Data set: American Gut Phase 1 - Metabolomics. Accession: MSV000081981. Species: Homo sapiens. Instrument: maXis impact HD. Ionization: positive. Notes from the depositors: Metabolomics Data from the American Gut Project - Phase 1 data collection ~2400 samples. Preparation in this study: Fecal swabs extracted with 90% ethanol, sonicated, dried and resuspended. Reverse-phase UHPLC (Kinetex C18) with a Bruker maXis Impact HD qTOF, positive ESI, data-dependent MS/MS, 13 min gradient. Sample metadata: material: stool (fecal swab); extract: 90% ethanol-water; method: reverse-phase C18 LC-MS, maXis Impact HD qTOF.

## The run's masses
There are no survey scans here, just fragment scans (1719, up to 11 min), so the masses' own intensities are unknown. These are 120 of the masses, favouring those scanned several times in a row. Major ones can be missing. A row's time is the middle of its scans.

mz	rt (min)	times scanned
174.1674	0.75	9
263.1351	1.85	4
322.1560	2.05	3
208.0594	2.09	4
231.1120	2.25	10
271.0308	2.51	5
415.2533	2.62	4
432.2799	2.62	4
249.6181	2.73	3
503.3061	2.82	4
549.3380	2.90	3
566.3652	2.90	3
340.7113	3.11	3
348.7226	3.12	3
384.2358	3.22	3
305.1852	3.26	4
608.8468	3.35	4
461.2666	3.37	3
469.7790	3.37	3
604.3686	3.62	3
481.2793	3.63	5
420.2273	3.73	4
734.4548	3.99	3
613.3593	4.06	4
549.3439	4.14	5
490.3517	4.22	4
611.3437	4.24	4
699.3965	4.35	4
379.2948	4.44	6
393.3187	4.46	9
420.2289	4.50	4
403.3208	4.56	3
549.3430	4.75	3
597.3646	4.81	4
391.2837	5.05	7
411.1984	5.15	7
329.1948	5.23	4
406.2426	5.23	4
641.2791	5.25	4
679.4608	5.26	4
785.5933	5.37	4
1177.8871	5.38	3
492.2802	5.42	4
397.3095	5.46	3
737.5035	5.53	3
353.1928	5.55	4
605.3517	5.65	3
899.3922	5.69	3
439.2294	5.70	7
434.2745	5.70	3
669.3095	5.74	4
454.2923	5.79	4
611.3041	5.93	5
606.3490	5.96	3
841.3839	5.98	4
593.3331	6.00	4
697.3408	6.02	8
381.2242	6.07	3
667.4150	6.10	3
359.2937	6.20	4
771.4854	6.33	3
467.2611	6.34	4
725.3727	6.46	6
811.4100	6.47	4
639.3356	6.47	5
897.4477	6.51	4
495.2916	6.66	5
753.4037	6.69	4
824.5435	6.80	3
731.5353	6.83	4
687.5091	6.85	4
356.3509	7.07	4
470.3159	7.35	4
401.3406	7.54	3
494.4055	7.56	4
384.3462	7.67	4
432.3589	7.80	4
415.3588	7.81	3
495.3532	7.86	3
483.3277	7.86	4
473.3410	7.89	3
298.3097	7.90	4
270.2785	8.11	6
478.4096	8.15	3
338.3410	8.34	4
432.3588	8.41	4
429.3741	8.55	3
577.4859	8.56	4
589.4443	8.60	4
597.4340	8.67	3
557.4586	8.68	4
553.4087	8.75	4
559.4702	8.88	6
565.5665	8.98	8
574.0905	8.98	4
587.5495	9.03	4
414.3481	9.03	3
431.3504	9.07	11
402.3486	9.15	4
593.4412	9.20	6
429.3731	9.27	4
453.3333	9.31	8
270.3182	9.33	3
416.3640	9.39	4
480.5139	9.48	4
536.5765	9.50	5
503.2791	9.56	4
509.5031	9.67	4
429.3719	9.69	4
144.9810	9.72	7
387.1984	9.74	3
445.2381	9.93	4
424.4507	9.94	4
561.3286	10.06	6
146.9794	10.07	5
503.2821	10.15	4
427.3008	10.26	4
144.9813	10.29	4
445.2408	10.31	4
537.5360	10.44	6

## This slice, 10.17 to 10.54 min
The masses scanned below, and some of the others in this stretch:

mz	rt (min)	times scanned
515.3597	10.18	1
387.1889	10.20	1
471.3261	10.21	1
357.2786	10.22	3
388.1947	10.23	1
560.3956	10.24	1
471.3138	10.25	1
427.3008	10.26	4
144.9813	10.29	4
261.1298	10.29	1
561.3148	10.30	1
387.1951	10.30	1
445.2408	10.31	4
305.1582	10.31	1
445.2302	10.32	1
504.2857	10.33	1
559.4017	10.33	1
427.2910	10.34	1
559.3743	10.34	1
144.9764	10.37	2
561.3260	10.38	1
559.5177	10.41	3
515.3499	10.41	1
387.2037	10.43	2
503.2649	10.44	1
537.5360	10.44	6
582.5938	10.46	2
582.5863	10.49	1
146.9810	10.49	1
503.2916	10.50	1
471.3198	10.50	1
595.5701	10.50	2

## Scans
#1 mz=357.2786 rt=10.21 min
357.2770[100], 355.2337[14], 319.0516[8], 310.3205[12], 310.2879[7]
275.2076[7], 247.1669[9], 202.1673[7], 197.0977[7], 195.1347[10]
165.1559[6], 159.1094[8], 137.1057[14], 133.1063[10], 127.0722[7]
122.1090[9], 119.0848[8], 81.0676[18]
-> The ion is C24H37O2+. This scan alone may not settle the call.

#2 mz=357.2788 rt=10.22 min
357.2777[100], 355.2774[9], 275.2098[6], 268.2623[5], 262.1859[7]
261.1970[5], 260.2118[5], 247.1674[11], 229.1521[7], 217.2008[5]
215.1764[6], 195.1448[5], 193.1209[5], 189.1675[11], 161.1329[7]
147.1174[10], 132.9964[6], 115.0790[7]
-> Best ion formula, uncertain: C24H37O2+.

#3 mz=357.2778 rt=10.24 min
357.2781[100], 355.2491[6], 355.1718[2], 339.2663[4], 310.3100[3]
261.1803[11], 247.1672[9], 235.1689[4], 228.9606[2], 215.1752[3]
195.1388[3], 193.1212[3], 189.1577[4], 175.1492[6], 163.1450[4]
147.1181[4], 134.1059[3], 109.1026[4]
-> The ion is C24H37O2+.

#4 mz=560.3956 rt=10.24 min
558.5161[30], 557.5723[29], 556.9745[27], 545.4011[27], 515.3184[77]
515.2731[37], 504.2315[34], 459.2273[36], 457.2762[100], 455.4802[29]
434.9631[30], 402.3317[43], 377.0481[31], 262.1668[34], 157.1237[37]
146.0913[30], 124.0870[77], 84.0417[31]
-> By mass alone: 146.0913 C5H12N3O2+. No formula scored well. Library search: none.

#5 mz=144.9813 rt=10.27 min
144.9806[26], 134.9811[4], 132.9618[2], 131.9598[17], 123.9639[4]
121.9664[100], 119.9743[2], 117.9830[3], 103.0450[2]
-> Likely inorganic or metal-containing ion.

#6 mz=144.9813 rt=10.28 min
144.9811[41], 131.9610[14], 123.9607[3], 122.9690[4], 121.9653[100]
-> Likely inorganic or metal-containing ion.

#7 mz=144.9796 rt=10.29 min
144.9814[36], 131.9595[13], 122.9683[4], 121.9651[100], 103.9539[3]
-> Likely inorganic or metal-containing ion.

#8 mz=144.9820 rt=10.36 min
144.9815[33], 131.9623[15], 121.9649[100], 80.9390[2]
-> Likely inorganic or metal-containing ion.

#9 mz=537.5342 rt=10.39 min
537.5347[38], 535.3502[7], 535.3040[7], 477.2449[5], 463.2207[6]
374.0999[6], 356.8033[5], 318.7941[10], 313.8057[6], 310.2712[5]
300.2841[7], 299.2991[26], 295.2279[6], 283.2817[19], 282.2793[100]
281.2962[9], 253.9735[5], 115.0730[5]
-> Ion C34H69N2O2+, likely [M+H]+ of C34H68N2O2; structure open. Likely class: Fatty Acyls.
Peak formulas, by exact mass: m/z 281.2962 C18H37N2+ | m/z 282.2793 C18H36NO+ | m/z 537.5347 C34H69N2O2+ (precursor)
Ranked candidates for C34H68N2O2 [M+H]+: N-[2-(hexadecanoylamino)ethyl]hexadecanamide, CCCCCCCCCCCCCCCC(=O)NCCNC(=O)CCCCCCCCCCCCCCC, p=31% | 2-hexyl-N-[2-(2-hexyldecanoylamino)ethyl]decanamide, CCCCCCCCC(CCCCCC)C(=O)NCCNC(=O)C(CCCCCC)CCCCCCCC, p=7% | something else, p=62%

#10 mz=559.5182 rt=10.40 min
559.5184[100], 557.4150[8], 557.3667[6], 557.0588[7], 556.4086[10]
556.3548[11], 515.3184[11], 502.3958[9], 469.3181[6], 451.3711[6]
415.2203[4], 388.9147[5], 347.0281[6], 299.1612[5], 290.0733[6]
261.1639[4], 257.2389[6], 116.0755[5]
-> Appears at about the same time as scan 9, and the two masses fit one molecule, C34H68N2O2, as [M+H]+ there and [M+Na]+ here. So this ion is probably C34H68N2NaO2+.

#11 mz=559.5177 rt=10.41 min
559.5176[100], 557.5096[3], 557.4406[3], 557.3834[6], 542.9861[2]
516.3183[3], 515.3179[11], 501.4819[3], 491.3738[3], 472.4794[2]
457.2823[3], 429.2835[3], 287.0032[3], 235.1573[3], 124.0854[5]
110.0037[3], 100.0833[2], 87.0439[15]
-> Appears at about the same time as scan 9, and the two masses fit one molecule, C34H68N2O2, as [M+H]+ there and [M+Na]+ here. That would make the ion C34H68N2NaO2+.

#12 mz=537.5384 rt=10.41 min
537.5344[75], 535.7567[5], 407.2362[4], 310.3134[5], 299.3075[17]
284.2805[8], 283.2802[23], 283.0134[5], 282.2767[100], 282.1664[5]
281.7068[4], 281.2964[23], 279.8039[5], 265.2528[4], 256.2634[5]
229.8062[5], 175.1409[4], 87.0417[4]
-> The ion is C34H69N2O2+. This scan alone may not settle the call.

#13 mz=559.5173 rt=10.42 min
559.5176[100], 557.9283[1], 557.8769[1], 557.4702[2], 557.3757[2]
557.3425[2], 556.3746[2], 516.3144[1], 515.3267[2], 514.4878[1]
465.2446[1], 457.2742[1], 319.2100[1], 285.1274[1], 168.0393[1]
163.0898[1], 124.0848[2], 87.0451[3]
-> Elutes with scan 9, and together they fit one molecule, C34H68N2O2, as [M+H]+ there and [M+Na]+ here. The ion is then C34H68N2NaO2+.

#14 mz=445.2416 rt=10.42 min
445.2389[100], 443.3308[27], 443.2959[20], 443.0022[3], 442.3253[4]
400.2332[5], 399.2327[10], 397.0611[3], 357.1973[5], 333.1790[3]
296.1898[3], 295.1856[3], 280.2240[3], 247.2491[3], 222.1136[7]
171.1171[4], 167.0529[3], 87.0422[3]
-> Best ion formula, uncertain: C27H30FN4O+. This scan alone may not settle the call.

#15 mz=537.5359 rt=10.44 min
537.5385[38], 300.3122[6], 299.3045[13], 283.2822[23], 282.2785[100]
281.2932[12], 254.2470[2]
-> Tentatively N-[2-(hexadecanoylamino)ethyl]hexadecanamide, CCCCCCCCCCCCCCCC(=O)NCCNC(=O)CCCCCCCCCCCCCCC or a related isomer (C34H68N2O2, [M+H]+).
Peak formulas, by exact mass: m/z 281.2932 C18H37N2+ | m/z 282.2785 C18H36NO+ | m/z 299.3045 C18H39N2O+ | m/z 537.5385 C34H69N2O2+ (precursor)

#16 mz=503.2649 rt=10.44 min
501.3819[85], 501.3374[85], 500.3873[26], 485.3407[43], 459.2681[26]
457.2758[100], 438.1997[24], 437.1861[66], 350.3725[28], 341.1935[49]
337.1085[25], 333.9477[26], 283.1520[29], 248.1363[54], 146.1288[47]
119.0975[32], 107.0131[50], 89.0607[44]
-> Best ion formula, uncertain: C26H40NaO8+. This scan alone may not settle the call.

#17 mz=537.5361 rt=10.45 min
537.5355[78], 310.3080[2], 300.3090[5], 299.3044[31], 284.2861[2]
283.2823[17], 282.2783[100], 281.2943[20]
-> Tentatively N-[2-(hexadecanoylamino)ethyl]hexadecanamide, CCCCCCCCCCCCCCCC(=O)NCCNC(=O)CCCCCCCCCCCCCCC or a related isomer (C34H68N2O2, [M+H]+).
Peak formulas, by exact mass: m/z 281.2943 C18H37N2+ | m/z 282.2783 C18H36NO+ | m/z 299.3044 C18H39N2O+ | m/z 537.5355 C34H69N2O2+ (precursor)

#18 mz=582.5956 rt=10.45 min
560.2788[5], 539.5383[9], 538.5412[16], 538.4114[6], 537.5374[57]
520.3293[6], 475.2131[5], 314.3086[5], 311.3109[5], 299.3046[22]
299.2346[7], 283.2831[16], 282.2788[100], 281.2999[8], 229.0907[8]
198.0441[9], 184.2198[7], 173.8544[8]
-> Tentatively N-[2-(hexadecanoylamino)ethyl]octadecanamide, CCCCCCCCCCCCCCCCCC(=O)NCCNC(=O)CCCCCCCCCCCCCCC or a related isomer (C36H72N2O2, [M+NH4]+). This scan alone may not settle the call.
Peak formulas, by exact mass: m/z 282.2788 C18H36NO+ | m/z 299.3046 C18H39N2O+ | m/z 537.5374 C34H69N2O2+ loss of C2H7N

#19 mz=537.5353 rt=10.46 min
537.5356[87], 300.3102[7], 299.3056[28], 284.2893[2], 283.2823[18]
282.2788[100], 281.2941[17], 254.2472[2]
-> Tentatively N-[2-(hexadecanoylamino)ethyl]hexadecanamide, CCCCCCCCCCCCCCCC(=O)NCCNC(=O)CCCCCCCCCCCCCCC or a related isomer (C34H68N2O2, [M+H]+).
Peak formulas, by exact mass: m/z 281.2941 C18H37N2+ | m/z 282.2788 C18H36NO+ | m/z 299.3056 C18H39N2O+ | m/z 537.5356 C34H69N2O2+ (precursor)

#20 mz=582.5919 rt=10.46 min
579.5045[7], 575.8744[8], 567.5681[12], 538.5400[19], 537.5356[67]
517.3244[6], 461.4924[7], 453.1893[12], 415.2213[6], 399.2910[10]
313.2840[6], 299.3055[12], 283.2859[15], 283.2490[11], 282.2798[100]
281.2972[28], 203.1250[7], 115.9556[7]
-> Tentatively N-[2-(hexadecanoylamino)ethyl]octadecanamide, CCCCCCCCCCCCCCCCCC(=O)NCCNC(=O)CCCCCCCCCCCCCCC or a related isomer (C36H72N2O2, [M+NH4]+).
Peak formulas, by exact mass: m/z 282.2798 C18H36NO+ | m/z 299.3055 C18H39N2O+ | m/z 313.2840 C18H37N2O2+ | m/z 537.5356 C34H69N2O2+ loss of C2H7N

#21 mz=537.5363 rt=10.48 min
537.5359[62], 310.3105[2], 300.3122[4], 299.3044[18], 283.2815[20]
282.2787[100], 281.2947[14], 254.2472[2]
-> Tentatively N-[2-(hexadecanoylamino)ethyl]hexadecanamide, CCCCCCCCCCCCCCCC(=O)NCCNC(=O)CCCCCCCCCCCCCCC or a related isomer (C34H68N2O2, [M+H]+).
Peak formulas, by exact mass: m/z 281.2947 C18H37N2+ | m/z 282.2787 C18H36NO+ | m/z 299.3044 C18H39N2O+ | m/z 537.5359 C34H69N2O2+ (precursor)

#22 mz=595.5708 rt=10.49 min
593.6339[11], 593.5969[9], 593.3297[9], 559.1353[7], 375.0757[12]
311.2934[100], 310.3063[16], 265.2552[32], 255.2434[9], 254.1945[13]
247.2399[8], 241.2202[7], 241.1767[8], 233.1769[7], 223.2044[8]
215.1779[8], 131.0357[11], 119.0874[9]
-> No formula scored well. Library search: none.

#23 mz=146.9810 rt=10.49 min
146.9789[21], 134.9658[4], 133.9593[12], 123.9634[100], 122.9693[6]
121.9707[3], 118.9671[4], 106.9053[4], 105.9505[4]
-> Likely inorganic or metal-containing ion.

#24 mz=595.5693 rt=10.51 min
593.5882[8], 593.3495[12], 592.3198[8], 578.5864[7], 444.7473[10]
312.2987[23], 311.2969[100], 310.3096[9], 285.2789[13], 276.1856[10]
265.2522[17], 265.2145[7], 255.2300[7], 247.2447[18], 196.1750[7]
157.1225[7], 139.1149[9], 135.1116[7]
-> Best ion formula, uncertain: C38H75O4+.

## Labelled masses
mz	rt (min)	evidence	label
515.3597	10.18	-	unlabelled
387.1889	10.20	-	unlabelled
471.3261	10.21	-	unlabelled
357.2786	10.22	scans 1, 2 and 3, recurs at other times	probably C24H37O2+ (perhaps background, or a peak's tail)
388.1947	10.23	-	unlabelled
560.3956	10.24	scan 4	unlabelled
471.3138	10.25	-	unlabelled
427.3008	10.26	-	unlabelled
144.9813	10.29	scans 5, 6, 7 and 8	probably an inorganic or metal-containing ion
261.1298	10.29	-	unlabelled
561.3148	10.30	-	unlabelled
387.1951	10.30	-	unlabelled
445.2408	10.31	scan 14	tentatively C27H30FN4O+
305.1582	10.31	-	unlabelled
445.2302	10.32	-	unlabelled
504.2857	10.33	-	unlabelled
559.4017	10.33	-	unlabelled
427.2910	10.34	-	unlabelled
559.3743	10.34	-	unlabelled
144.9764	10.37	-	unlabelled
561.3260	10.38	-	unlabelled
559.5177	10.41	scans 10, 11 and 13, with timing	probably [M+Na]+ of the molecule that gives 537.5360 (tentatively N-[2-(hexadecanoylamino)ethyl]hexadecanamide or an isomer), usually a lab contaminant
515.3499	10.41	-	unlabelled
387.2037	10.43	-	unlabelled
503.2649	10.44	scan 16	tentatively C26H40NaO8+
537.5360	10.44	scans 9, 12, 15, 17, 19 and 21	tentatively N-[2-(hexadecanoylamino)ethyl]hexadecanamide or an isomer, C34H68N2O2 [M+H]+, usually a lab contaminant
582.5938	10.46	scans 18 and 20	tentatively N-[2-(hexadecanoylamino)ethyl]octadecanamide or an isomer, C36H72N2O2 [M+NH4]+, usually a lab contaminant
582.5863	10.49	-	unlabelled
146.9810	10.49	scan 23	probably an inorganic or metal-containing ion
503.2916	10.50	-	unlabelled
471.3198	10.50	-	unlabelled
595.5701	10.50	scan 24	tentatively C38H75O4+

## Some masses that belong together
- At 10.44 min, 2 masses probably come from one molecule, tentatively N-[2-(hexadecanoylamino)ethyl]hexadecanamide or an isomer (C34H68N2O2), usually a lab contaminant: 537.5360 [M+H]+ and 559.5177 [M+Na]+.